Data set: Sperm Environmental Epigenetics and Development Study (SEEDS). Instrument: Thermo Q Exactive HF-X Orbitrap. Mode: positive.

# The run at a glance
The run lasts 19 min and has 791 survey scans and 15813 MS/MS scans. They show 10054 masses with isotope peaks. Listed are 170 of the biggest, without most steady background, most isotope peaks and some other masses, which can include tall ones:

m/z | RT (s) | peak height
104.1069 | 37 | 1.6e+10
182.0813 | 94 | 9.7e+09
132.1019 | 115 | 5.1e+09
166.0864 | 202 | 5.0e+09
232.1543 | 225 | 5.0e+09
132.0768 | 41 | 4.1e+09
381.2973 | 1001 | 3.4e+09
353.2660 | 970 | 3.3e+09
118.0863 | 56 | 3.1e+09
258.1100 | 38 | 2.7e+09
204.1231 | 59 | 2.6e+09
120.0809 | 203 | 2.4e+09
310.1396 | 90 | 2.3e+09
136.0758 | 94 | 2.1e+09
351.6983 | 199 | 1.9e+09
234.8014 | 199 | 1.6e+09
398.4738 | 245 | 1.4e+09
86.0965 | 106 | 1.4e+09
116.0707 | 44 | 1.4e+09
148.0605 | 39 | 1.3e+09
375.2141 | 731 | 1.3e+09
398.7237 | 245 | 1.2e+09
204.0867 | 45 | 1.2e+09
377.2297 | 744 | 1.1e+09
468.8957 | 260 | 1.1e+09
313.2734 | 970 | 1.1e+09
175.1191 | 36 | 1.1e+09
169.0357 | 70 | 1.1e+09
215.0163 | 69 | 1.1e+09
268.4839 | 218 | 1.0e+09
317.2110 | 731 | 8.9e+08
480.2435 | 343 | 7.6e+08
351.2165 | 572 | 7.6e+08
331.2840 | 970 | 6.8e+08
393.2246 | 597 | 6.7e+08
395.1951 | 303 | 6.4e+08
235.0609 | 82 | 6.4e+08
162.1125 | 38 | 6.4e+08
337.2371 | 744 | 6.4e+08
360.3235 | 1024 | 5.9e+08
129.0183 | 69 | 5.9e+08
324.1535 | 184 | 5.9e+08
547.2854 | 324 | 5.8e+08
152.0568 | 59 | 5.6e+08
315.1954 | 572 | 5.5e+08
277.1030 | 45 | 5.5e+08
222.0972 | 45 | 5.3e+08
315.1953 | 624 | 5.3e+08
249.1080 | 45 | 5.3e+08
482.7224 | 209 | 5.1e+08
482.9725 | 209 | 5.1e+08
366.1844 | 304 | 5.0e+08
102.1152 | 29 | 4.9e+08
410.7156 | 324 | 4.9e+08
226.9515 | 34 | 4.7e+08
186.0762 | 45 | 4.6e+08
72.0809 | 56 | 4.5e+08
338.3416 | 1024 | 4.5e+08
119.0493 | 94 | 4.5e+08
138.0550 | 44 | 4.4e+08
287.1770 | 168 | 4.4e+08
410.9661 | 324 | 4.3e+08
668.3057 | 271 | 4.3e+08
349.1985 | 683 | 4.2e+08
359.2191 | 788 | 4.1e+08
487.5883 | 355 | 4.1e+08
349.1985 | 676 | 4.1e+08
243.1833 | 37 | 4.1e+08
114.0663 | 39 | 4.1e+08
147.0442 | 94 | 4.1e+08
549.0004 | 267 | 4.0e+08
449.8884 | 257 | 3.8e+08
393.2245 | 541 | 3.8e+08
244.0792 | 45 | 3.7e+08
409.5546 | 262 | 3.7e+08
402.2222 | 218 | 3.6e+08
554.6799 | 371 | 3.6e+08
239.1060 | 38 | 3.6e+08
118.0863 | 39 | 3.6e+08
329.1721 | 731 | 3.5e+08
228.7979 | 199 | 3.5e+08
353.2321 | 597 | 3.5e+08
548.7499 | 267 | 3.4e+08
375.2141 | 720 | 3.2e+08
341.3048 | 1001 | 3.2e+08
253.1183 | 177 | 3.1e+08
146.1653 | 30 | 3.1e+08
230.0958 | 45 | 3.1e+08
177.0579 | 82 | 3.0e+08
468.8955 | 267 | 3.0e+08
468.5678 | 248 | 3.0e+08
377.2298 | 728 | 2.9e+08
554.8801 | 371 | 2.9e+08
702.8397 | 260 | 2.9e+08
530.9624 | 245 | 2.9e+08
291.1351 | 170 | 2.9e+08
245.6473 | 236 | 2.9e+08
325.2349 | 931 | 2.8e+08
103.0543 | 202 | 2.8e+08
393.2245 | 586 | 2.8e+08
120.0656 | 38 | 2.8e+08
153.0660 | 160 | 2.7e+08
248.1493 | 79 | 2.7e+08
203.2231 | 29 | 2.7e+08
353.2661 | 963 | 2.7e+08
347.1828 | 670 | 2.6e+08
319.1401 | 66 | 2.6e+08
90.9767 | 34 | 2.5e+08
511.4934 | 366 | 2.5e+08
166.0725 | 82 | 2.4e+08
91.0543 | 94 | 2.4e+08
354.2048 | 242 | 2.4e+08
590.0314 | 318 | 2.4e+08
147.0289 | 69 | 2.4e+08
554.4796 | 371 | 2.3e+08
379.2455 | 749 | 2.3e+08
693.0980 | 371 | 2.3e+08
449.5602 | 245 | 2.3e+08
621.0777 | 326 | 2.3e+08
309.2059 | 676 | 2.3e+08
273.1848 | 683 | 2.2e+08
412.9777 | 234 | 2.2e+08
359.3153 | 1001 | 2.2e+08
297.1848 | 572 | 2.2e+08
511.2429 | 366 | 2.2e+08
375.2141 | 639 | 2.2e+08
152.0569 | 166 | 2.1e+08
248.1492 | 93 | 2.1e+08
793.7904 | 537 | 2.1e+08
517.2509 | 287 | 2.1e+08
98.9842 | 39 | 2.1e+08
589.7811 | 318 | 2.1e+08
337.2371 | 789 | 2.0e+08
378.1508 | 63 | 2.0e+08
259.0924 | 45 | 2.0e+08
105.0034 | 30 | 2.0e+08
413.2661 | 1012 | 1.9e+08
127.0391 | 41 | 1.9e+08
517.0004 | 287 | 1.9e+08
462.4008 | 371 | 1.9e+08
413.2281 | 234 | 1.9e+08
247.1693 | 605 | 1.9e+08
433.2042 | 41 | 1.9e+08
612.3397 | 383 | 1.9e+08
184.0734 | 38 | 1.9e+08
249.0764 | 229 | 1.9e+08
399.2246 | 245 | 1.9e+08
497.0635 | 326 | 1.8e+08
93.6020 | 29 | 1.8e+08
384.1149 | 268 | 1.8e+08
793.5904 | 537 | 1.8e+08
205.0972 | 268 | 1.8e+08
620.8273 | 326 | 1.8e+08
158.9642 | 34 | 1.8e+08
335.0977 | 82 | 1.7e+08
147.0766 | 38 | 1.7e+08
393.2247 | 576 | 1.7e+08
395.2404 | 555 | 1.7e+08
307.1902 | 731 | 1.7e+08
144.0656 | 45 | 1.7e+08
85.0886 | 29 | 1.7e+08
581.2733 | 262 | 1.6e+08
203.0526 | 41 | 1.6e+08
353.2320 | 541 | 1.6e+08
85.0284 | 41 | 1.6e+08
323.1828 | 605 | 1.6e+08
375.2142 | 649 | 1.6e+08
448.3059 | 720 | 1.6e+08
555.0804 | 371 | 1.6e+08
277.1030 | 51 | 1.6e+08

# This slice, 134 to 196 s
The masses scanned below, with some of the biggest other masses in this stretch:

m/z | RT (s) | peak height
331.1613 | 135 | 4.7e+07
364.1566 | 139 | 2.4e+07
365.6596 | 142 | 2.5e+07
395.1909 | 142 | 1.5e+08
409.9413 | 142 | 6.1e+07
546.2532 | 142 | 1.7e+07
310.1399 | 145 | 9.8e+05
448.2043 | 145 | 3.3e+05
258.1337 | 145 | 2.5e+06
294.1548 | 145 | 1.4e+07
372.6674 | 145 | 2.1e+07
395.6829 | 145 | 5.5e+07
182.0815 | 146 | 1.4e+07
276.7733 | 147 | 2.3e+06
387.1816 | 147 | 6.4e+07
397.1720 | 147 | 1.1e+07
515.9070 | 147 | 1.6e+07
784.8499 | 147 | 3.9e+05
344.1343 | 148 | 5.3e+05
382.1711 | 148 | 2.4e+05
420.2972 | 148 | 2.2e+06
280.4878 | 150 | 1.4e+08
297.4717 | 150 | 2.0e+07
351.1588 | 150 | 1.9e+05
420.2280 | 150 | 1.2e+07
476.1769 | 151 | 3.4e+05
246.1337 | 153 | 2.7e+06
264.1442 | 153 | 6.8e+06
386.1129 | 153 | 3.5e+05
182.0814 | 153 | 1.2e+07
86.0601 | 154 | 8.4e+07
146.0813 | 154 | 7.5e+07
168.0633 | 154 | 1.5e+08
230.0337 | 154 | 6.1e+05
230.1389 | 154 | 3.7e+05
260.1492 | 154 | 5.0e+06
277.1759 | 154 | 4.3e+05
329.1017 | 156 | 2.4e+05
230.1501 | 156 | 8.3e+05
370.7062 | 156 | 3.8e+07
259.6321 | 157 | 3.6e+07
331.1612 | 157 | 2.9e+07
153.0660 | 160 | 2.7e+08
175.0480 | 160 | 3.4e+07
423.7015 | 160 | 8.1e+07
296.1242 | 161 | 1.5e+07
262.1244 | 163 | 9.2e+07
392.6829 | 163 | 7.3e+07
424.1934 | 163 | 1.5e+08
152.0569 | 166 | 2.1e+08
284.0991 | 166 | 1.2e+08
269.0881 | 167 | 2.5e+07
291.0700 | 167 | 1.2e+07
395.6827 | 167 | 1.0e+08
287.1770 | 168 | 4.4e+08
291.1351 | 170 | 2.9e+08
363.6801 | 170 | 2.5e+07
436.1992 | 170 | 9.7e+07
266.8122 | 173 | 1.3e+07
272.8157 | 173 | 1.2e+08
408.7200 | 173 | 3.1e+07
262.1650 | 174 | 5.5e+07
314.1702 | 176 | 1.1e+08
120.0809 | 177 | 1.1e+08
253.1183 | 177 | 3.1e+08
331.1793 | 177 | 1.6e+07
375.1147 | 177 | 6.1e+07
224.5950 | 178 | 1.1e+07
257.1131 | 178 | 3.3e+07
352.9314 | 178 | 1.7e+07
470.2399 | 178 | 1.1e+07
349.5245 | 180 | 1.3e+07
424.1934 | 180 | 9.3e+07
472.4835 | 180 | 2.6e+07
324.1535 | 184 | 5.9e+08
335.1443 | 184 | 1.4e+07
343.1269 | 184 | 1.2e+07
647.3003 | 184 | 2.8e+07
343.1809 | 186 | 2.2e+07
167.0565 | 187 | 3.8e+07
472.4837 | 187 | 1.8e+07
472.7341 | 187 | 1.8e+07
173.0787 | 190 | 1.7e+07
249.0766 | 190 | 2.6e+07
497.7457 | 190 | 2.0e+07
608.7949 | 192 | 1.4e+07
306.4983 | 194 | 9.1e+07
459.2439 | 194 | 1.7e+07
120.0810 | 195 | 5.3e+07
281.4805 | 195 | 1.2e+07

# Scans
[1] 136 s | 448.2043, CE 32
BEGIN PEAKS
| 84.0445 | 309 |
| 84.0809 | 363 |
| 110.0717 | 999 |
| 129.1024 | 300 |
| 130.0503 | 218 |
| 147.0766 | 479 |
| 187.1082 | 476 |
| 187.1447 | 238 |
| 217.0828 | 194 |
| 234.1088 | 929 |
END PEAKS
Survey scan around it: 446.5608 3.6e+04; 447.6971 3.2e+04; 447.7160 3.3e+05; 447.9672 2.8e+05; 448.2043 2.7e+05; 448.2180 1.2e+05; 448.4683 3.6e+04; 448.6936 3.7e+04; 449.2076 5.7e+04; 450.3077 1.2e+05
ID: Ion C17H30N5O9+, likely [M+H]+ of C17H29N5O9; structure open. (p = 0.98).
Ranked candidates for C17H29N5O9 [M+H]+:
CC(C)C(NC(=O)C(N)CC(=O)O)C(=O)NC(CO)C(=O)NC(CCC(N)=O)C(=O)O (in silico) (15%)
none of these (85%)
Peak formulas, by exact mass:
m/z 84.0445 C4H6NO+
m/z 84.0809 C5H10N+
m/z 110.0717 C5H8N3+
m/z 129.1024 C6H13N2O+
m/z 130.0503 C5H8NO3+
m/z 147.0766 C5H11N2O3+
m/z 187.1082 C8H15N2O3+
m/z 187.1447 C9H19N2O2+
m/z 217.0828 C8H13N2O5+
m/z 234.1088 C8H16N3O5+

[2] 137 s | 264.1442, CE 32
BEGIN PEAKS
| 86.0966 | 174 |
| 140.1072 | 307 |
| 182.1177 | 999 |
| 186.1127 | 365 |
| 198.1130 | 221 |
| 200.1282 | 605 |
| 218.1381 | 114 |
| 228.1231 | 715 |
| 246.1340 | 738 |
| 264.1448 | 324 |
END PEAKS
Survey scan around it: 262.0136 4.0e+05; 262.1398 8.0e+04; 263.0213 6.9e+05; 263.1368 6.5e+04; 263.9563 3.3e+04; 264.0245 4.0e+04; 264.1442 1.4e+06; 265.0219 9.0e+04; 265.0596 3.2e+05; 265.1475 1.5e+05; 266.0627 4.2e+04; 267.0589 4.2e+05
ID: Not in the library, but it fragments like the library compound (CC(C)CC(NC(C=O)C(O)C(O)C(O)CO)C(=O)O) offset by -30.0106 = -CH2O. Formula C11H21NO6, [M+H]+. The formula is firmer than the structure.
Peak formulas, by exact mass:
m/z 86.0966 C5H12N+ (C6H10O6 lost)
m/z 140.1072 C8H14NO+ (C3H8O5 lost)
m/z 182.1177 C10H16NO2+
m/z 186.1127 C9H16NO3+ (C2H6O3 lost)
m/z 198.1130 C10H16NO3+
m/z 200.1282 C10H18NO3+ (CH2O2 + H2O lost)
m/z 218.1381 C10H20NO4+ (CH2O2 lost)
m/z 228.1231 C11H18NO4+ (2 H2O lost)
m/z 246.1340 C11H20NO5+ (H2O lost)
m/z 264.1448 precursor

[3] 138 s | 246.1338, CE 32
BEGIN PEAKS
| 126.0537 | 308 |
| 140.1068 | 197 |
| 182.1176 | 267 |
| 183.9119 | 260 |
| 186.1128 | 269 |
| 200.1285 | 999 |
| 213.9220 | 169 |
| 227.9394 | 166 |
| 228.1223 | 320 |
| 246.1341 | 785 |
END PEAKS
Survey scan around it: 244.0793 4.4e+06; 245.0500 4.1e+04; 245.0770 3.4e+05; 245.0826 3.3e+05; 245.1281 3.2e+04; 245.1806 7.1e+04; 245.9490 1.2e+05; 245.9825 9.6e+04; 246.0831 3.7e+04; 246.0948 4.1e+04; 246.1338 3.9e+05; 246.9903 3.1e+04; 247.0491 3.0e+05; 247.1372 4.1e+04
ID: Elutes with scan 2, and the two masses fit one molecule, C11H21NO6, as [M+H]+ there and [M+H-H2O]+ here. So this ion is probably C11H20NO5+.
Peak formulas, by exact mass:
m/z 140.1068 C8H14NO+ (C3H6O4 lost)
m/z 182.1176 C10H16NO2+ (CH2O2 + H2O lost)
m/z 186.1128 C9H16NO3+ (C2H4O2 lost)
m/z 200.1285 C10H18NO3+ (CH2O2 lost)
m/z 246.1341 precursor

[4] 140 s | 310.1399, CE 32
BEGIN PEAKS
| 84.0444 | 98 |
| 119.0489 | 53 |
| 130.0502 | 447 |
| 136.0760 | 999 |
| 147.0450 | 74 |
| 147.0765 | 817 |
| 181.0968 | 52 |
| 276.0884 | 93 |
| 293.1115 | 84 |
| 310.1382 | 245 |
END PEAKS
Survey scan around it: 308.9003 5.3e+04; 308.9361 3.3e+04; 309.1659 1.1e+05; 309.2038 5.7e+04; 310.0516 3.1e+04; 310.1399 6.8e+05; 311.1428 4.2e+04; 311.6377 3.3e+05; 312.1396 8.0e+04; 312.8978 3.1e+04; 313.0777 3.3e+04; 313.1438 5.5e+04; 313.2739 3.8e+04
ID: [M+H]+ of C14H19N3O5; probably tyrosylglutamine, NC(=O)CCC(NC(=O)C(N)Cc1ccc(O)cc1)C(=O)O or a near isomer. (p = 0.77).
Peak formulas, by exact mass:
m/z 84.0444 C4H6NO+
m/z 119.0489 C8H7O+ (C6H13N3O4 lost)
m/z 130.0502 C5H8NO3+ (C9H12N2O2 lost)
m/z 136.0760 C8H10NO+ (C6H10N2O4 lost)
m/z 147.0450 C9H7O2+ (C5H13N3O3 lost)
m/z 147.0765 C5H11N2O3+ (C9H9NO2 lost)
m/z 181.0968 C9H13N2O2+ (C5H7NO3 lost)
m/z 310.1382 precursor

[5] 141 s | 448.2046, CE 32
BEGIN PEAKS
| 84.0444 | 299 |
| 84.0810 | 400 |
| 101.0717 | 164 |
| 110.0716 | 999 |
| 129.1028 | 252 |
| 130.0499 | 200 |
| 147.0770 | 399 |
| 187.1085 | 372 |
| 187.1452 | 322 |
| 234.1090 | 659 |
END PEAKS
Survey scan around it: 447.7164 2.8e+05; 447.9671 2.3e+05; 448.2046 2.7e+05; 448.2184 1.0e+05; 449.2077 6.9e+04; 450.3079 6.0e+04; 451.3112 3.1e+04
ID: Ion C17H30N5O9+, likely [M+H]+ of C17H29N5O9; structure open. (p = 0.97). Class: Polypeptides.
Ranked candidates for C17H29N5O9 [M+H]+:
CC(C)C(NC(=O)C(N)CC(=O)O)C(=O)NC(CO)C(=O)NC(CCC(N)=O)C(=O)O (in silico) (15%)
none of these (85%)
Peak formulas, by exact mass:
m/z 84.0444 C4H6NO+
m/z 84.0810 C5H10N+
m/z 101.0717 C4H9N2O+
m/z 110.0716 C5H8N3+
m/z 129.1028 C6H13N2O+
m/z 130.0499 C5H8NO3+
m/z 147.0770 C5H11N2O3+
m/z 187.1085 C8H15N2O3+
m/z 187.1452 C9H19N2O2+
m/z 234.1090 C8H16N3O5+

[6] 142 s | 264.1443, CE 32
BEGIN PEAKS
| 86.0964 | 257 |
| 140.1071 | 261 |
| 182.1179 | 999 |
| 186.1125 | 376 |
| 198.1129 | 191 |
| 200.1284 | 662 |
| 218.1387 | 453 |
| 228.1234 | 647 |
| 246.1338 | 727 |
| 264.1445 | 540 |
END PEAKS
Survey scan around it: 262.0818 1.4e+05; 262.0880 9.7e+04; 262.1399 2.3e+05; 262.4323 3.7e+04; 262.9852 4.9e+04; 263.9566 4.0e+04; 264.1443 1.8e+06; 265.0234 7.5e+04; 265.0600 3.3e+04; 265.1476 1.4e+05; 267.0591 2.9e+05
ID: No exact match. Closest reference: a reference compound, CC(C)CC(NC(C=O)C(O)C(O)C(O)CO)C(=O)O ([M+H]+ 294.1547), shifted by -30.0106 (-CH2O). That gives C11H21NO6 ([M+H]+). The link is tentative.
Peak formulas, by exact mass:
m/z 86.0964 C5H12N+ (C6H10O6 lost)
m/z 140.1071 C8H14NO+ (C3H8O5 lost)
m/z 182.1179 C10H16NO2+
m/z 186.1125 C9H16NO3+ (C2H6O3 lost)
m/z 198.1129 C10H16NO3+
m/z 200.1284 C10H18NO3+ (CH2O2 + H2O lost)
m/z 218.1387 C10H20NO4+ (CH2O2 lost)
m/z 228.1234 C11H18NO4+ (2 H2O lost)
m/z 246.1338 C11H20NO5+ (H2O lost)
m/z 264.1445 precursor

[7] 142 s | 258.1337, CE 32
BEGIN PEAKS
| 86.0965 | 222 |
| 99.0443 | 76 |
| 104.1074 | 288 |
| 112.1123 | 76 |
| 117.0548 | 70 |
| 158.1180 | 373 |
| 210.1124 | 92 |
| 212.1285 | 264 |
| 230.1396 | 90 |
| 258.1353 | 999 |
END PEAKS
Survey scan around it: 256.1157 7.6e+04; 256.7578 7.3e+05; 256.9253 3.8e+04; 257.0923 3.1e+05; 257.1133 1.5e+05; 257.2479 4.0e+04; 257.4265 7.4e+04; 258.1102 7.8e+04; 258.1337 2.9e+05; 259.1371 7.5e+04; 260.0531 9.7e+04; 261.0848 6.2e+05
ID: Ion formula C12H20NO5+; adduct and structure open. (p = 0.93).
Peak formulas, by exact mass:
m/z 86.0965 C5H12N+ (C7H8O5 lost)
m/z 99.0443 C5H7O2+ (C7H13NO3 lost)
m/z 104.1074 C5H14NO+ (C7H6O4 lost)
m/z 112.1123 C7H14N+ (C5H6O5 lost)
m/z 117.0548 C5H9O3+ (C7H11NO2 lost)
m/z 158.1180 C8H16NO2+ (C4H4O3 lost)
m/z 210.1124 C11H16NO3+ (CH4O2 lost)
m/z 212.1285 C11H18NO3+ (CH2O2 lost)
m/z 230.1396 C11H20NO4+ (CO lost)
m/z 258.1353 precursor

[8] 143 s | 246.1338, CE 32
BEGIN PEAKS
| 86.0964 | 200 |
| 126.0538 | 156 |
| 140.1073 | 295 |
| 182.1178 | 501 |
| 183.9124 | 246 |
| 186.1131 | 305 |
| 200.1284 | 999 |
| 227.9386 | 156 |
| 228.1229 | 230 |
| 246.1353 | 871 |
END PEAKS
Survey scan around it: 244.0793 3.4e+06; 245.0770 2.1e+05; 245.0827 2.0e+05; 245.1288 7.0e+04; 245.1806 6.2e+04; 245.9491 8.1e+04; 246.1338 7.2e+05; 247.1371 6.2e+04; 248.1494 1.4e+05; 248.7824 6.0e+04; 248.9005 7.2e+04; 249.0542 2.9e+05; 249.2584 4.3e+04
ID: Comes out with scan 2, and the two masses fit one molecule, C11H21NO6, as [M+H]+ there and [M+H-H2O]+ here. The ion is then C11H20NO5+.
Peak formulas, by exact mass:
m/z 86.0964 C5H12N+ (C6H8O5 lost)
m/z 140.1073 C8H14NO+ (C3H6O4 lost)
m/z 182.1178 C10H16NO2+ (CH2O2 + H2O lost)
m/z 186.1131 C9H16NO3+ (C2H4O2 lost)
m/z 200.1284 C10H18NO3+ (CH2O2 lost)
m/z 228.1229 C11H18NO4+ (H2O lost)
m/z 246.1353 precursor

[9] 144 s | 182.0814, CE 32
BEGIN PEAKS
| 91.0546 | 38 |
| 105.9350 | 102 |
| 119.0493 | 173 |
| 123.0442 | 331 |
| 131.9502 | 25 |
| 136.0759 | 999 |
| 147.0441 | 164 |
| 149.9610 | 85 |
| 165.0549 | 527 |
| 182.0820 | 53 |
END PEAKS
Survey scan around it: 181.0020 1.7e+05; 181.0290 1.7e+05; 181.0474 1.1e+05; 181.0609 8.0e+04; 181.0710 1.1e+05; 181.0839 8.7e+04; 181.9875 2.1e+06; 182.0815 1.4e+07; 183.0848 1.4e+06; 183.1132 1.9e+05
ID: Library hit: Tyrosine; C9H11NO3; [M+H]+; NC(Cc1ccc(O)cc1)C(=O)O.
Peak formulas, by exact mass:
m/z 91.0546 C7H7+ (C2H5NO3 lost)
m/z 119.0493 C8H7O+ (CH5NO2 lost)
m/z 123.0442 C7H7O2+ (C2H5NO lost)
m/z 136.0759 C8H10NO+ (CH2O2 lost)
m/z 147.0441 C9H7O2+ (H2O + NH3 lost)
m/z 165.0549 C9H9O3+ (NH3 lost)
m/z 182.0820 precursor

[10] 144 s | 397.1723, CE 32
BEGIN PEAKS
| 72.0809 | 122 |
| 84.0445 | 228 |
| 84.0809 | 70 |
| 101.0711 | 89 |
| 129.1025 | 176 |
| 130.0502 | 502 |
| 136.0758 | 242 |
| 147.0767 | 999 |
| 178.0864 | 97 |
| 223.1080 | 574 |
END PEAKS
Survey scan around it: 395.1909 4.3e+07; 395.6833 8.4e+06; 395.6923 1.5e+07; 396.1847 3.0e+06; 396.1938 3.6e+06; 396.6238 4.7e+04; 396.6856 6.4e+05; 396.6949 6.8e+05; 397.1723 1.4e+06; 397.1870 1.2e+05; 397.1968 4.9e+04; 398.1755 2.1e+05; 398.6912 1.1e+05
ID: [M+H]+ of C17H24N4O7; probably Ser-Tyr-Gln, NC(=O)CCC(NC(=O)C(Cc1ccc(O)cc1)NC(=O)C(N)CO)C(=O)O or a near isomer. (p = 0.71) The spectrum may be mixed.
Peak formulas, by exact mass:
m/z 72.0809 C4H10N+
m/z 84.0445 C4H6NO+
m/z 84.0809 C5H10N+
m/z 101.0711 C4H9N2O+
m/z 129.1025 C6H13N2O+
m/z 130.0502 C5H8NO3+
m/z 136.0758 C8H10NO+
m/z 147.0767 C5H11N2O3+
m/z 178.0864 C10H12NO2+
m/z 223.1080 C11H15N2O3+ (C6H10N2O4 lost)

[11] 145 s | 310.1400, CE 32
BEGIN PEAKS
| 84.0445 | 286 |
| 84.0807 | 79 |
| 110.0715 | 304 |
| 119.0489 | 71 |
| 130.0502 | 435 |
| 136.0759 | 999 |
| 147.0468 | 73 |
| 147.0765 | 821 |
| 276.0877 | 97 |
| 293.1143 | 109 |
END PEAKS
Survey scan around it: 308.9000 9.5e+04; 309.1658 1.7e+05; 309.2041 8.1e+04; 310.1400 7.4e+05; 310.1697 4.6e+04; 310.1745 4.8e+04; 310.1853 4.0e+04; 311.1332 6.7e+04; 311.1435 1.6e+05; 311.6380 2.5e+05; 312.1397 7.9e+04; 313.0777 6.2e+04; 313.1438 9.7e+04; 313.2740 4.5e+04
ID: [M+H]+ of C14H19N3O5; probably tyrosylglutamine, NC(=O)CCC(NC(=O)C(N)Cc1ccc(O)cc1)C(=O)O or a near isomer. (p = 0.75). Class: Carboxylic acids and derivatives.
Peak formulas, by exact mass:
m/z 84.0445 C4H6NO+
m/z 84.0807 C5H10N+
m/z 110.0715 C5H8N3+
m/z 119.0489 C8H7O+ (C6H13N3O4 lost)
m/z 130.0502 C5H8NO3+ (C9H12N2O2 lost)
m/z 136.0759 C8H10NO+ (C6H10N2O4 lost)
m/z 147.0765 C5H11N2O3+ (C9H9NO2 lost)
m/z 293.1143 C14H17N2O5+ (NH3 lost)

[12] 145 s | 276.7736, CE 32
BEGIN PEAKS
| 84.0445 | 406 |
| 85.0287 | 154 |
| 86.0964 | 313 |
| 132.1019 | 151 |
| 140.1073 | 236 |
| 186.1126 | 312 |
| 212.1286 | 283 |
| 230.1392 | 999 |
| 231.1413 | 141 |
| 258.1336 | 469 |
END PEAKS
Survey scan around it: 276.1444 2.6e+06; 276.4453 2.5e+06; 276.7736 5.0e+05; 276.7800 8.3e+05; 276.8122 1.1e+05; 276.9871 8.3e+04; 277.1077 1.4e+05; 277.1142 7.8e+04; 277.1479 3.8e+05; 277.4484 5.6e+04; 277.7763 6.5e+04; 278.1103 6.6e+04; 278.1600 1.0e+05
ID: No annotation. The spectrum may be mixed.

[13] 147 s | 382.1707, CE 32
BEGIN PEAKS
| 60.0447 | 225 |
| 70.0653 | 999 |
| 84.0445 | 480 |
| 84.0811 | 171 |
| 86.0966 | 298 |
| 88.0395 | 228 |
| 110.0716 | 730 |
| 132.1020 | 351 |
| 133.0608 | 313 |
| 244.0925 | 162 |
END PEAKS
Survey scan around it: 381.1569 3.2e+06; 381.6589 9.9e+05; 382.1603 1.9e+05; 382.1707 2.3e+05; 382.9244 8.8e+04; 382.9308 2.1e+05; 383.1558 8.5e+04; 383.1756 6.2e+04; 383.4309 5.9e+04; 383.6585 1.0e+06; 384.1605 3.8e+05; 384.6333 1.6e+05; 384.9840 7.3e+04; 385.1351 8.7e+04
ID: Ion formula probably C15H28NO10+. (p = 0.58) The spectrum may be mixed.
Ranked candidates for C15H27NO10 [M+H]+:
CC(C)OC1OC(C(=O)O)C(OC2OC(C)C(O)C(O)C2N)C(O)C1O (31%)
none of these (69%)
Peak formulas, by exact mass:
m/z 60.0447 C2H6NO+
m/z 70.0653 C4H8N+
m/z 84.0445 C4H6NO+
m/z 84.0811 C5H10N+
m/z 86.0966 C5H12N+
m/z 88.0395 C3H6NO2+
m/z 132.1020 C6H14NO2+

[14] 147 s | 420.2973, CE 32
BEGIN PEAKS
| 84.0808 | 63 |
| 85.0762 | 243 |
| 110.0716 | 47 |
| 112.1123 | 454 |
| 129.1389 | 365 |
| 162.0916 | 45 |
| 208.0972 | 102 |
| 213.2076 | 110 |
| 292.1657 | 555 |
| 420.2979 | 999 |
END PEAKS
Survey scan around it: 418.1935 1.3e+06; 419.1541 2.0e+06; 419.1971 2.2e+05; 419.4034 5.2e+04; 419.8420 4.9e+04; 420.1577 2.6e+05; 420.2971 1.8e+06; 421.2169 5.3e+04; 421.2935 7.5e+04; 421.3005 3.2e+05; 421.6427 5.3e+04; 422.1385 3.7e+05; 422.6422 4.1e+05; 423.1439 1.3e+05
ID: Ranked ion formulas (unconfirmed): C22H38N5O3+, score 0.60. Top candidate: [M+H]+ of C22H37N5O3. Assuming C22H38N5O3+: assigned product ions: 292.1657 C15H22N3O3+, 213.2076 C11H25N4+, 208.0972 C11H14NO3+, 162.0916 C10H12NO+, 129.1389 C7H17N2+, 112.1123 C7H14N+, 110.0716 C5H8N3+, 85.0762 C4H9N2+, 84.0808 C5H10N+.

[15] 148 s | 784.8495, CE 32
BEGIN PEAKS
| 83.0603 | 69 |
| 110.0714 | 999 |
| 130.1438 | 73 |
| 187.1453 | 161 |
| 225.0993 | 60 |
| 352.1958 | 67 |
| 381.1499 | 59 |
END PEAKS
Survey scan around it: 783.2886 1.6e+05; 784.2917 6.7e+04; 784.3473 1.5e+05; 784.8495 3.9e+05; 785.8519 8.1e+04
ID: Small ions: 110.0714 C5H8N3+, 83.0603 C4H7N2+. Possible markers: 110.0714 (histidine immonium).

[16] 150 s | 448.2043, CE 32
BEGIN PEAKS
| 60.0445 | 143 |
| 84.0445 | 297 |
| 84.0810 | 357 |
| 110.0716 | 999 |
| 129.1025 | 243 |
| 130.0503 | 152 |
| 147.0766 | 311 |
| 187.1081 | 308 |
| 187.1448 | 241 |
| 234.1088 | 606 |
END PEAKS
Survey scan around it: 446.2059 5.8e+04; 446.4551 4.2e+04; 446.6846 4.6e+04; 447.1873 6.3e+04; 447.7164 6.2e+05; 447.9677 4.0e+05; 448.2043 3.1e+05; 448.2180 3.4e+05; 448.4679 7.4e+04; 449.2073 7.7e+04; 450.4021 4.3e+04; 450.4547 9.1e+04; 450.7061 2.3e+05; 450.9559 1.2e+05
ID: Ion C17H30N5O9+, likely [M+H]+ of C17H29N5O9; structure open. (p = 0.96).
Ranked candidates for C17H29N5O9 [M+H]+:
CC(C)C(NC(=O)C(N)CC(=O)O)C(=O)NC(CO)C(=O)NC(CCC(N)=O)C(=O)O (in silico) (15%)
none of these (85%)
Peak formulas, by exact mass:
m/z 60.0445 C2H6NO+
m/z 84.0445 C4H6NO+
m/z 84.0810 C5H10N+
m/z 110.0716 C5H8N3+
m/z 129.1025 C6H13N2O+
m/z 130.0503 C5H8NO3+
m/z 147.0766 C5H11N2O3+
m/z 187.1081 C8H15N2O3+
m/z 187.1448 C9H19N2O2+
m/z 234.1088 C8H16N3O5+

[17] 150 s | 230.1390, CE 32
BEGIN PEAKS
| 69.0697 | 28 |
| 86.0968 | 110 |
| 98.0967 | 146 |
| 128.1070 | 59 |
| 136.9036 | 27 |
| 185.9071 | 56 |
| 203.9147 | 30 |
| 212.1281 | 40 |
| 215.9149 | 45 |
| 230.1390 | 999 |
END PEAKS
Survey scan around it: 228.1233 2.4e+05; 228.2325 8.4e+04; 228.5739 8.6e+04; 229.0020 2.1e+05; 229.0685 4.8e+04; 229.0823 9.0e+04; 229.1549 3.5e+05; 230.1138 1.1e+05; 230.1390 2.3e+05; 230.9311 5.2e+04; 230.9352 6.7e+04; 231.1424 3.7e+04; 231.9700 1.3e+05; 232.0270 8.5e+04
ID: Ion formula C11H20NO4+; adduct and structure open. (p = 0.99).
Peak formulas, by exact mass:
m/z 69.0697 C5H9+ (C6H11NO4 lost)
m/z 86.0968 C5H12N+ (C6H8O4 lost)
m/z 98.0967 C6H12N+ (C5H8O4 lost)
m/z 128.1070 C7H14NO+ (C4H6O3 lost)
m/z 212.1281 C11H18NO3+ (H2O lost)
m/z 230.1390 precursor

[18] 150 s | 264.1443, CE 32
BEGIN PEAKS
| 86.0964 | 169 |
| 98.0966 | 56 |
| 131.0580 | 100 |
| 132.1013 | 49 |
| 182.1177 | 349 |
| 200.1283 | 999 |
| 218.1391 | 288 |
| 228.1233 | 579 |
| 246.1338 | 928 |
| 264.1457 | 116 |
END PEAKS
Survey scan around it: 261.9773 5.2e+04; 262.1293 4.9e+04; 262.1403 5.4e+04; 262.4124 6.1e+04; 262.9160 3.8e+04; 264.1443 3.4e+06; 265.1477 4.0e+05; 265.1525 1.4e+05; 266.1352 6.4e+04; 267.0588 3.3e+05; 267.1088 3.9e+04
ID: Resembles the [M+H]+ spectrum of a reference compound (CC(C)CC(NC(C=O)C(O)C(O)C(O)CO)C(=O)O, m/z 294.1547); the precursor differs by -CH2O. So [M+H]+ of C11H21NO6. The link is tentative.
Peak formulas, by exact mass:
m/z 86.0964 C5H12N+ (C6H10O6 lost)
m/z 98.0966 C6H12N+ (C5H10O6 lost)
m/z 132.1013 C6H14NO2+ (C5H8O4 lost)
m/z 182.1177 C10H16NO2+
m/z 200.1283 C10H18NO3+ (CH2O2 + H2O lost)
m/z 218.1391 C10H20NO4+ (CH2O2 lost)
m/z 228.1233 C11H18NO4+ (2 H2O lost)
m/z 246.1338 C11H20NO5+ (H2O lost)
m/z 264.1457 precursor

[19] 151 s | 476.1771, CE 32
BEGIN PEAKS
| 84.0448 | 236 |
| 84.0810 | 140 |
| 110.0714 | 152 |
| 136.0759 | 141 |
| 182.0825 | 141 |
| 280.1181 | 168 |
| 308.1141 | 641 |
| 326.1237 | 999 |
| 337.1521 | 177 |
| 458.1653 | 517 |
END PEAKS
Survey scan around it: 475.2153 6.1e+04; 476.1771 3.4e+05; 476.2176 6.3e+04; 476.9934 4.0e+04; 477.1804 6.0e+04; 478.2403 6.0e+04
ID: Ion C20H30NO12+, likely [M+H]+ of C20H29NO12; structure open. (p = 0.96).
Peak formulas, by exact mass:
m/z 84.0448 C4H6NO+
m/z 84.0810 C5H10N+
m/z 136.0759 C8H10NO+
m/z 280.1181 C14H18NO5+ (C6H12O7 lost)
m/z 308.1141 C15H18NO6+ (C5H12O6 lost)
m/z 326.1237 C15H20NO7+ (C5H10O5 lost)
m/z 337.1521 C17H23NO6+•
m/z 458.1653 C20H28NO11+ (H2O lost)

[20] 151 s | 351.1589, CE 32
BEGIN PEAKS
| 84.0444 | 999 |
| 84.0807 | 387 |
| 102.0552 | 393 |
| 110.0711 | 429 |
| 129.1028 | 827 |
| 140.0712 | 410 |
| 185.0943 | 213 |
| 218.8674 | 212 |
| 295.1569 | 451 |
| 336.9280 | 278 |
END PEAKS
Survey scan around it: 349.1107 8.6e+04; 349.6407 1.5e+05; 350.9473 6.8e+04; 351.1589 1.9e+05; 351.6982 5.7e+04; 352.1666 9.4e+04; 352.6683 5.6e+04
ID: Small ions: 140.0712 C7H10NO2+, 129.1028 C6H13N2O+, 110.0711 C5H8N3+, 102.0552 C4H8NO2+, 84.0807 C5H10N+, 84.0444 C4H6NO+. Possible markers: 110.0711 (histidine immonium), 84.0807 (lysine or pipecolate immonium), 84.0444 (glutamate or glutamine fragment).

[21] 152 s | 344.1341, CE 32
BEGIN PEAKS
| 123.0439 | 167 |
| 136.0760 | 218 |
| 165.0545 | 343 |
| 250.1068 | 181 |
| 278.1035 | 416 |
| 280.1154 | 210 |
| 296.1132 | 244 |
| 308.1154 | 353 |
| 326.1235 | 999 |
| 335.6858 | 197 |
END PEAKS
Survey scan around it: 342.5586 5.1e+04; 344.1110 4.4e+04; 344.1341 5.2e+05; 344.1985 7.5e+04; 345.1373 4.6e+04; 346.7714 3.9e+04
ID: Ion C15H22NO8+, likely [M+H]+ of C15H21NO8; structure open. (p = 0.98).
Ranked candidates for C15H21NO8 [M+H]+:
N-(1-deoxy-fructopyranos-1-yl)-tyrosine betaine, O=C(O)C(Cc1ccc(O)cc1)NCC1(O)OCC(O)C(O)C1O (8%)
O=CC(NC(Cc1ccc(O)cc1)C(=O)O)C(O)C(O)C(O)CO (in silico) (5%)
O=C(O)C(Cc1ccc(O)cc1)NCC(=O)C(O)C(O)C(O)CO (3%)
none of these (84%)
Peak formulas, by exact mass:
m/z 123.0439 C7H7O2+
m/z 136.0760 C8H10NO+
m/z 165.0545 C9H9O3+ (C6H13NO5 lost)
m/z 250.1068 C13H16NO4+ (C2H6O4 lost)
m/z 278.1035 C14H16NO5+
m/z 296.1132 C14H18NO6+ (CH4O2 lost)
m/z 326.1235 C15H20NO7+ (H2O lost)

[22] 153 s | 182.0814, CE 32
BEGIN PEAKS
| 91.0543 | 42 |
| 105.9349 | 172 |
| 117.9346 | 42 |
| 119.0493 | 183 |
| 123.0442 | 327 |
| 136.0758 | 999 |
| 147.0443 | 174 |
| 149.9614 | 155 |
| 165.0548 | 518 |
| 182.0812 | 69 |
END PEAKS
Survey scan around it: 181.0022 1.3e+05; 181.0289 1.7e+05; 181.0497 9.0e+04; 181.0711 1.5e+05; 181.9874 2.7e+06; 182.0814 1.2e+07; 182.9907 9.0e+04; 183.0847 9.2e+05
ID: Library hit: Tyrosine; C9H11NO3; [M+H]+; NC(Cc1ccc(O)cc1)C(=O)O.
Peak formulas, by exact mass:
m/z 91.0543 C7H7+ (C2H5NO3 lost)
m/z 119.0493 C8H7O+ (CH5NO2 lost)
m/z 123.0442 C7H7O2+ (C2H5NO lost)
m/z 136.0758 C8H10NO+ (CH2O2 lost)
m/z 147.0443 C9H7O2+ (H2O + NH3 lost)
m/z 165.0548 C9H9O3+ (NH3 lost)
m/z 182.0812 precursor

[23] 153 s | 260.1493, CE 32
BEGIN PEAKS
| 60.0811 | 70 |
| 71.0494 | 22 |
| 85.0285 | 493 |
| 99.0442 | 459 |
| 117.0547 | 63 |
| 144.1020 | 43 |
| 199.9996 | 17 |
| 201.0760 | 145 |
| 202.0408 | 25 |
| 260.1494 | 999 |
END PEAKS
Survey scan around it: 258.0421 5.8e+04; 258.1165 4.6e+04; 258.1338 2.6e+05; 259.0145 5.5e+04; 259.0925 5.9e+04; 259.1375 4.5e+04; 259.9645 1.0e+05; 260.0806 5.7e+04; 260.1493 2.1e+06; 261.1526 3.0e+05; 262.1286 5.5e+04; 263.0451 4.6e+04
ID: Fragments are those of a acylcarnitine. Mass fits CAR 5:1;O, C12H21NO5, as [M+H]+. Only the carbons, unsaturation and extra oxygens of the chain are known.
Peak formulas, by exact mass:
m/z 60.0811 C3H10N+
m/z 71.0494 C4H7O+ (C8H15NO4 lost)
m/z 85.0285 C4H5O2+ (C8H17NO3 lost)
m/z 99.0442 C5H7O2+ (C7H15NO3 lost)
m/z 117.0547 C5H9O3+ (C7H13NO2 lost)
m/z 144.1020 C7H14NO2+ (C5H8O3 lost)
m/z 201.0760 C9H13O5+ (C3H9N lost)
m/z 260.1494 precursor

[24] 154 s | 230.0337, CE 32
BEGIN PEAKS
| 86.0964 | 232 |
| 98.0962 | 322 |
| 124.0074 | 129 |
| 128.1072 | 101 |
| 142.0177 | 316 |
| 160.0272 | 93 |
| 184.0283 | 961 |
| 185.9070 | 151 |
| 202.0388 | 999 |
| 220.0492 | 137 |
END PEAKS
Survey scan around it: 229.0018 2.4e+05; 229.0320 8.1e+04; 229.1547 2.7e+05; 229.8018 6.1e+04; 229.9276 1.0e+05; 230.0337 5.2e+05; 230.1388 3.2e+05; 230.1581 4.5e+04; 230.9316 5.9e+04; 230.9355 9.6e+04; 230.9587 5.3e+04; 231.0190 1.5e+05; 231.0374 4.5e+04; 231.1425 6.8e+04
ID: Mass differences fit CO to 202.0388, CH2O2 to 184.0283. The spectrum may be mixed.

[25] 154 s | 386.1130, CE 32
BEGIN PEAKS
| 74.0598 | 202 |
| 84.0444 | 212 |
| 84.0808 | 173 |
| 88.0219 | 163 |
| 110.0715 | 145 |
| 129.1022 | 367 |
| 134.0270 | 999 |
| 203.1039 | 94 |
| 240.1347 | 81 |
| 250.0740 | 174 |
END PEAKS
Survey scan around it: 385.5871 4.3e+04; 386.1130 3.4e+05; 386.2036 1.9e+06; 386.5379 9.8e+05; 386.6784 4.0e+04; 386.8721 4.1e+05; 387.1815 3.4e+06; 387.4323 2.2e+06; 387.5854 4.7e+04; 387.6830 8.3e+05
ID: [M+H]+ of C14H19N5O6S; best candidate, uncertain: NC(CCSCC1OC(n2cnc3c(O)ncnc32)C(O)C1O)C(=O)O. (p = 0.67) The spectrum may be mixed.
Ranked candidates for C14H19N5O6S [M+H]+:
NC(CCSCC1OC(n2cnc3c(O)ncnc32)C(O)C1O)C(=O)O (67%)
none of these (33%)
Peak formulas, by exact mass:
m/z 74.0598 C3H8NO+
m/z 84.0444 C4H6NO+
m/z 84.0808 C5H10N+
m/z 88.0219 C3H6NS+
m/z 110.0715 C5H8N3+
m/z 129.1022 C6H13N2O+
m/z 134.0270 C4H8NO2S+
m/z 240.1347 C11H18N3O3+ (C3H2N2O3S lost)
m/z 250.0740 C9H16NO5S+ (C5H4N4O lost)

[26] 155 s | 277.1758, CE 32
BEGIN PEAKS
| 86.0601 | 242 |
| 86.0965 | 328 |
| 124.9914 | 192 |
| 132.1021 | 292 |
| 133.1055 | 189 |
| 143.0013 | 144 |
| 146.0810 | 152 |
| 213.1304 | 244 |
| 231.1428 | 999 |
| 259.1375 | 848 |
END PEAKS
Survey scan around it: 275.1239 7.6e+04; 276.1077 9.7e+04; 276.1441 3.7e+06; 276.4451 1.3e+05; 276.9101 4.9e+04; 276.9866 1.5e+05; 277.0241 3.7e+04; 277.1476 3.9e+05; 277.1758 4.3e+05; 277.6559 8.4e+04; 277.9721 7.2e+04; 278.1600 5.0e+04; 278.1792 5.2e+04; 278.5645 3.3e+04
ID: Ion formula C12H25N2O5+; adduct and structure open. This ion alone may not settle the call. Some main peaks are unassigned, so the spectrum may be mixed. The spectrum may be mixed.

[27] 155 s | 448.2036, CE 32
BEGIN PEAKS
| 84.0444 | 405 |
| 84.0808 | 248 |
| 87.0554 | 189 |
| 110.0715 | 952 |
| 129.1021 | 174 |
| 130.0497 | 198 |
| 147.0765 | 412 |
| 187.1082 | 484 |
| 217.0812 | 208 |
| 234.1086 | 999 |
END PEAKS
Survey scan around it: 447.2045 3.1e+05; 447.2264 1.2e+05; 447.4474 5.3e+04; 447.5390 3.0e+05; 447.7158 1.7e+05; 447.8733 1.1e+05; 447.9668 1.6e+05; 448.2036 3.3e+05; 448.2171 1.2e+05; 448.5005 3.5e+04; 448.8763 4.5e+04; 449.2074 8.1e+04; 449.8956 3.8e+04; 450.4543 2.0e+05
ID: Ion C17H30N5O9+, likely [M+H]+ of C17H29N5O9; structure open. (p = 0.97).
Ranked candidates for C17H29N5O9 [M+H]+:
CC(C)C(NC(=O)C(N)CC(=O)O)C(=O)NC(CO)C(=O)NC(CCC(N)=O)C(=O)O (in silico) (15%)
none of these (85%)
Peak formulas, by exact mass:
m/z 84.0444 C4H6NO+
m/z 84.0808 C5H10N+
m/z 87.0554 C3H7N2O+
m/z 110.0715 C5H8N3+
m/z 129.1021 C6H13N2O+
m/z 130.0497 C5H8NO3+
m/z 147.0765 C5H11N2O3+
m/z 187.1082 C8H15N2O3+
m/z 234.1086 C8H16N3O5+

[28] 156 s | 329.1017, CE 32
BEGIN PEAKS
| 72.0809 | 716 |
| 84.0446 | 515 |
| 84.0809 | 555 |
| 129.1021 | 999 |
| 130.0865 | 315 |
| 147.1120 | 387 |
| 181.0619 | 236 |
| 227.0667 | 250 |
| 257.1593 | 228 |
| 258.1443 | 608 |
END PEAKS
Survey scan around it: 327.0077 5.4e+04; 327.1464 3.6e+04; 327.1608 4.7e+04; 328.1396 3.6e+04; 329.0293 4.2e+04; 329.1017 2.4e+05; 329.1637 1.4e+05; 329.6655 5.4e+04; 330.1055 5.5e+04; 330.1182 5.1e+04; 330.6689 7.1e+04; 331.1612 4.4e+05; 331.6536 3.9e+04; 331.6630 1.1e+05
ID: Small ions: 130.0865 C6H12NO2+, 129.1021 C6H13N2O+, 84.0809 C5H10N+, 84.0446 C4H6NO+, 72.0809 C4H10N+. Possible markers: 84.0809 (lysine or pipecolate immonium), 84.0446 (glutamate or glutamine fragment).

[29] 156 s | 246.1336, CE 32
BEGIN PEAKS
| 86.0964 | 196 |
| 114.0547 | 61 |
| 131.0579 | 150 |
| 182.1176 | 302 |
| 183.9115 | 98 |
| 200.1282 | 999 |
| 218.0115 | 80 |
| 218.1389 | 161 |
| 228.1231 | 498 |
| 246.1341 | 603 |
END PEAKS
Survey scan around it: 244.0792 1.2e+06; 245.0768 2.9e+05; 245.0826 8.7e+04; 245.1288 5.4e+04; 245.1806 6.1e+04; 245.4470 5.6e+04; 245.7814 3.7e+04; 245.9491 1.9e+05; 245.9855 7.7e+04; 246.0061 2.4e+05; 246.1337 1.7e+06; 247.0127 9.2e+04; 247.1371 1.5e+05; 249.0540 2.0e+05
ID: This mass peaks at the same time as that of scan 2, and the two masses fit one molecule, C11H21NO6, as [M+H]+ there and [M+H-H2O]+ here. The ion is then C11H20NO5+.
Peak formulas, by exact mass:
m/z 86.0964 C5H12N+ (C6H8O5 lost)
m/z 114.0547 C5H8NO2+ (C6H12O3 lost)
m/z 182.1176 C10H16NO2+ (CH2O2 + H2O lost)
m/z 200.1282 C10H18NO3+ (CH2O2 lost)
m/z 218.1389 C10H20NO4+ (CO lost)
m/z 228.1231 C11H18NO4+ (H2O lost)
m/z 246.1341 precursor

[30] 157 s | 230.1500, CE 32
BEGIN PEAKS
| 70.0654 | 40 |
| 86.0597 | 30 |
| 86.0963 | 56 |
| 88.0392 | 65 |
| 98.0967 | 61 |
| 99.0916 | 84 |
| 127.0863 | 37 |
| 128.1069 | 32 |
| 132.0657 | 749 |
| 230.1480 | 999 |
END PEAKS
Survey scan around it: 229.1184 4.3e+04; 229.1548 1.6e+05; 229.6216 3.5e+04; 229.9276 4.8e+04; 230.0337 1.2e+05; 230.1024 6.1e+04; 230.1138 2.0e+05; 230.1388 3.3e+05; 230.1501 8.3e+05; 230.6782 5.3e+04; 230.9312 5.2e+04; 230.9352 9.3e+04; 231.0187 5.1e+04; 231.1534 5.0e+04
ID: Ranked ion formulas (unconfirmed): C10H20N3O3+, score 0.73. Top candidate: [M+H]+ of C10H19N3O3. Assuming C10H20N3O3+: peaks explained: 132.0657 C5H10NO3+, 128.1069 C7H14NO+, 127.0863 C6H11N2O+, 99.0916 C5H11N2+, 98.0967 C6H12N+, 88.0392 C3H6NO2+, 86.0963 C5H12N+, 86.0597 C4H8NO+, 70.0654 C4H8N+. The spectrum may be mixed.

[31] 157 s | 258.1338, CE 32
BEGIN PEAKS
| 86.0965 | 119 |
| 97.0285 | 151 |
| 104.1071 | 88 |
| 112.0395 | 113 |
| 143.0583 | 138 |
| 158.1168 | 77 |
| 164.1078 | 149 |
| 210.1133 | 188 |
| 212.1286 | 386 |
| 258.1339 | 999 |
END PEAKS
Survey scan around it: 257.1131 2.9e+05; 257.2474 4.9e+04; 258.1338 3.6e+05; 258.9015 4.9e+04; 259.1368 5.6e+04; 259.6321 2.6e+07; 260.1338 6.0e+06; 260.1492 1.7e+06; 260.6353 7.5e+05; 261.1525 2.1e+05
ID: Ion formula C12H20NO5+; adduct and structure open. (p = 0.99).
Peak formulas, by exact mass:
m/z 86.0965 C5H12N+ (C7H8O5 lost)
m/z 97.0285 C5H5O2+ (C7H15NO3 lost)
m/z 104.1071 C5H14NO+ (C7H6O4 lost)
m/z 112.0395 C5H6NO2+ (C7H14O3 lost)
m/z 158.1168 C8H16NO2+ (C4H4O3 lost)
m/z 164.1078 C10H14NO+ (C2H6O4 lost)
m/z 210.1133 C11H16NO3+ (CH4O2 lost)
m/z 212.1286 C11H18NO3+ (CH2O2 lost)
m/z 258.1339 precursor

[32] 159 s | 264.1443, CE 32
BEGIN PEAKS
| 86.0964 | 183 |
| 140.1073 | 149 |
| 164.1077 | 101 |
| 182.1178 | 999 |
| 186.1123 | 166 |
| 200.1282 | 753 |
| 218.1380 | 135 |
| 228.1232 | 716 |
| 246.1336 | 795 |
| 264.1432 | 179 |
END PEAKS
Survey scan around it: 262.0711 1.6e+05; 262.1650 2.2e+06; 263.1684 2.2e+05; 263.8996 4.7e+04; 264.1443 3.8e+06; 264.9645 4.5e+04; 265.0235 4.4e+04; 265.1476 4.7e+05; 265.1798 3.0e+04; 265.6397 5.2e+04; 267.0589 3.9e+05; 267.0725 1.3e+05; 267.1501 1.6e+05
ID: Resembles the [M+H]+ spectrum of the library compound (CC(C)CC(NC(C=O)C(O)C(O)C(O)CO)C(=O)O, m/z 294.1547); the precursor differs by -CH2O. Ion C11H22NO6+, neutral C11H21NO6. The formula is firmer than the structure.
Peak formulas, by exact mass:
m/z 86.0964 C5H12N+ (C6H10O6 lost)
m/z 140.1073 C8H14NO+ (C3H8O5 lost)
m/z 164.1077 C10H14NO+
m/z 182.1178 C10H16NO2+
m/z 186.1123 C9H16NO3+ (C2H6O3 lost)
m/z 200.1282 C10H18NO3+ (CH2O2 + H2O lost)
m/z 218.1380 C10H20NO4+ (CH2O2 lost)
m/z 228.1232 C11H18NO4+ (2 H2O lost)
m/z 246.1336 C11H20NO5+ (H2O lost)
m/z 264.1432 precursor

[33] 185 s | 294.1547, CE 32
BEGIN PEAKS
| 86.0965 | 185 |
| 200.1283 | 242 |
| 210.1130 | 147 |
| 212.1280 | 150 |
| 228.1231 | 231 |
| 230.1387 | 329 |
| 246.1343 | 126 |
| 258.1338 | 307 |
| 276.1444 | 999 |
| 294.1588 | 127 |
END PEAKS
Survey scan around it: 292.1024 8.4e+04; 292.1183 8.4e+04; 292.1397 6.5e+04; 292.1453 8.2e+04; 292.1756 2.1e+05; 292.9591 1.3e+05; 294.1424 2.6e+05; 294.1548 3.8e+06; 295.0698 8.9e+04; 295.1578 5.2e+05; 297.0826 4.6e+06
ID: Ion C12H24NO7+, likely [M+H]+ of C12H23NO7; structure open. (p = 0.97).
Ranked candidates for C12H23NO7 [M+H]+:
CCC(C)C(NC(C=O)C(O)C(O)C(O)CO)C(=O)O (in silico) (13%)
CC(C)CC(NC(C=O)C(O)C(O)C(O)CO)C(=O)O (13%)
none of these (74%)
Peak formulas, by exact mass:
m/z 86.0965 C5H12N+
m/z 200.1283 C10H18NO3+ (C2H6O4 lost)
m/z 210.1130 C11H16NO3+
m/z 212.1280 C11H18NO3+
m/z 228.1231 C11H18NO4+
m/z 230.1387 C11H20NO4+ (CH2O2 + H2O lost)
m/z 246.1343 C11H20NO5+ (CH4O2 lost)
m/z 258.1338 C12H20NO5+ (2 H2O lost)
m/z 276.1444 C12H22NO6+ (H2O lost)

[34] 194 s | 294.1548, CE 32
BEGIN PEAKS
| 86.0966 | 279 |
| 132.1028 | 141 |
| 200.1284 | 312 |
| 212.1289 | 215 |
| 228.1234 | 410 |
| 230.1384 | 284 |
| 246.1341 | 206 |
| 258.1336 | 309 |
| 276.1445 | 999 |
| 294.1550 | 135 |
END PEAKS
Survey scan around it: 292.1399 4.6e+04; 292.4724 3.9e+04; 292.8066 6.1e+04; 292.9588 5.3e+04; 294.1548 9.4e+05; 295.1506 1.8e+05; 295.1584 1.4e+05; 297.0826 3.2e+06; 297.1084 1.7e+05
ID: Ion C12H24NO7+, likely [M+H]+ of C12H23NO7; structure open. (p = 0.97).
Peak formulas, by exact mass:
m/z 86.0966 C5H12N+
m/z 132.1028 C6H14NO2+ (C6H10O5 lost)
m/z 200.1284 C10H18NO3+ (C2H6O4 lost)
m/z 212.1289 C11H18NO3+
m/z 228.1234 C11H18NO4+
m/z 230.1384 C11H20NO4+ (CH2O2 + H2O lost)
m/z 246.1341 C11H20NO5+ (CH4O2 lost)
m/z 258.1336 C12H20NO5+ (2 H2O lost)
m/z 276.1445 C12H22NO6+ (H2O lost)
m/z 294.1550 precursor

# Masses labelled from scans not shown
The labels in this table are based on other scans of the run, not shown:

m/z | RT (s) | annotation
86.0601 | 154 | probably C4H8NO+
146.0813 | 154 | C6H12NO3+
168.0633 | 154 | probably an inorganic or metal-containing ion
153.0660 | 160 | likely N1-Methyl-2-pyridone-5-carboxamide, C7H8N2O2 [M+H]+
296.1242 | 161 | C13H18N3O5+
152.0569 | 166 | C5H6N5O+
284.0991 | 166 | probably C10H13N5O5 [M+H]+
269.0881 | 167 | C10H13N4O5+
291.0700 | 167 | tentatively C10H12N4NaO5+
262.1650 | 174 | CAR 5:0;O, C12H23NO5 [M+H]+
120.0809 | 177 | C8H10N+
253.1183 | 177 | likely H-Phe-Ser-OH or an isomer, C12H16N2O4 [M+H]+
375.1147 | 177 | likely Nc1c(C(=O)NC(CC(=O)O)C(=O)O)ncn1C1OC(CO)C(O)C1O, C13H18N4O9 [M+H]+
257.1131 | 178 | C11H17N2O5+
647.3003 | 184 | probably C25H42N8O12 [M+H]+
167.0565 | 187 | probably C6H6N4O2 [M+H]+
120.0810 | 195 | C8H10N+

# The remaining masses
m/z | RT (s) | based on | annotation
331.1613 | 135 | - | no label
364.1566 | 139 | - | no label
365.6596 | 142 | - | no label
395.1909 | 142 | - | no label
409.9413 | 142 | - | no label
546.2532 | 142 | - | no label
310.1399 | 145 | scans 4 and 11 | likely tyrosylglutamine or an isomer, C14H19N3O5 [M+H]+
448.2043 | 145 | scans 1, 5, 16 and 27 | probably C17H29N5O9 [M+H]+
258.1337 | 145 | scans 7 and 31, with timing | probably [M+H-2H2O]+ of the molecule that gives 294.1548 (C12H23NO7)
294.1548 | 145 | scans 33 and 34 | probably C12H23NO7 [M+H]+
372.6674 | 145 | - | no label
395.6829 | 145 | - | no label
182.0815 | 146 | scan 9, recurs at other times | putatively Tyrosine, C9H11NO3 [M+H]+ (perhaps background, or a peak's tail)
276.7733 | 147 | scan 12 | no label
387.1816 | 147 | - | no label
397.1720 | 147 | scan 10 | likely Ser-Tyr-Gln or an isomer, C17H24N4O7 [M+H]+ (the spectrum may be mixed)
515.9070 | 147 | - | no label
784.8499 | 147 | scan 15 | no label
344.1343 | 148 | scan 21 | probably C15H21NO8 [M+H]+
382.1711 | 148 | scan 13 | tentatively C15H28NO10+ (the spectrum may be mixed)
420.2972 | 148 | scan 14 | no label
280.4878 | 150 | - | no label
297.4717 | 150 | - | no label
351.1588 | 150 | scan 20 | no label
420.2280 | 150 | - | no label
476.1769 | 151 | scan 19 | probably C20H29NO12 [M+H]+
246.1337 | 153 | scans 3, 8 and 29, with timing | probably [M+H-H2O]+ of the molecule that gives 264.1442 (C11H21NO6)
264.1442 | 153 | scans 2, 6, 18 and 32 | probably C11H21NO6 [M+H]+
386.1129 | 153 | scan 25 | tentatively NC(CCSCC1OC(n2cnc3c(O)ncnc32)C(O)C1O)C(=O)O, C14H19N5O6S [M+H]+ (the spectrum may be mixed)
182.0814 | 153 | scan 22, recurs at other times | putatively Tyrosine, C9H11NO3 [M+H]+ (perhaps background, or a peak's tail)
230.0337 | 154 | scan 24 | no label
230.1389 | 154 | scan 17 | C11H20NO4+
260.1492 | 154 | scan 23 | CAR 5:1;O, C12H21NO5 [M+H]+
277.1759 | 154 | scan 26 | probably C12H25N2O5+ (the spectrum may be mixed)
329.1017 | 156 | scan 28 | no label
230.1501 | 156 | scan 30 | no label
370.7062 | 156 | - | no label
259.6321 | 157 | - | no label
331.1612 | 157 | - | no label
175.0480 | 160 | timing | probably [M+Na]+ of the molecule that gives 153.0660 (likely N1-Methyl-2-pyridone-5-carboxamide)
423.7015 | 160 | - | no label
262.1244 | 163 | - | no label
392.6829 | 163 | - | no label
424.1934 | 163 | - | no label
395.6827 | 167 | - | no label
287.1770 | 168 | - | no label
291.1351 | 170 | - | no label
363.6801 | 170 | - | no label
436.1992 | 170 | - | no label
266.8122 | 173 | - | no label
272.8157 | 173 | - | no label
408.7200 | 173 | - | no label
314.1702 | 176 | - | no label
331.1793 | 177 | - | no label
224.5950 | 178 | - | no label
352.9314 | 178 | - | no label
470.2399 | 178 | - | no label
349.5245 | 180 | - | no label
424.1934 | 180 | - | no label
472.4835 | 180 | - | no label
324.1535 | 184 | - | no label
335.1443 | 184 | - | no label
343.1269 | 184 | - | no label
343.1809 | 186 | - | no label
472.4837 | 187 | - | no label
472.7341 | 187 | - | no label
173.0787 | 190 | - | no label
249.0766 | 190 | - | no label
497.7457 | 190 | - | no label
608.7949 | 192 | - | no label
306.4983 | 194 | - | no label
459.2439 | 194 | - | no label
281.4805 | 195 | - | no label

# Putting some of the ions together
- At 145 s, 2 masses probably come from one molecule, C12H23NO7: 294.1548 [M+H]+ and 258.1337 [M+H-2H2O]+.
- At 153 s, 2 masses probably come from one molecule, C11H21NO6: 264.1442 [M+H]+ and 246.1337 [M+H-H2O]+.
- At 160 s, 2 masses probably come from one molecule, likely N1-Methyl-2-pyridone-5-carboxamide (C7H8N2O2): 153.0660 [M+H]+ and 175.0480 [M+Na]+.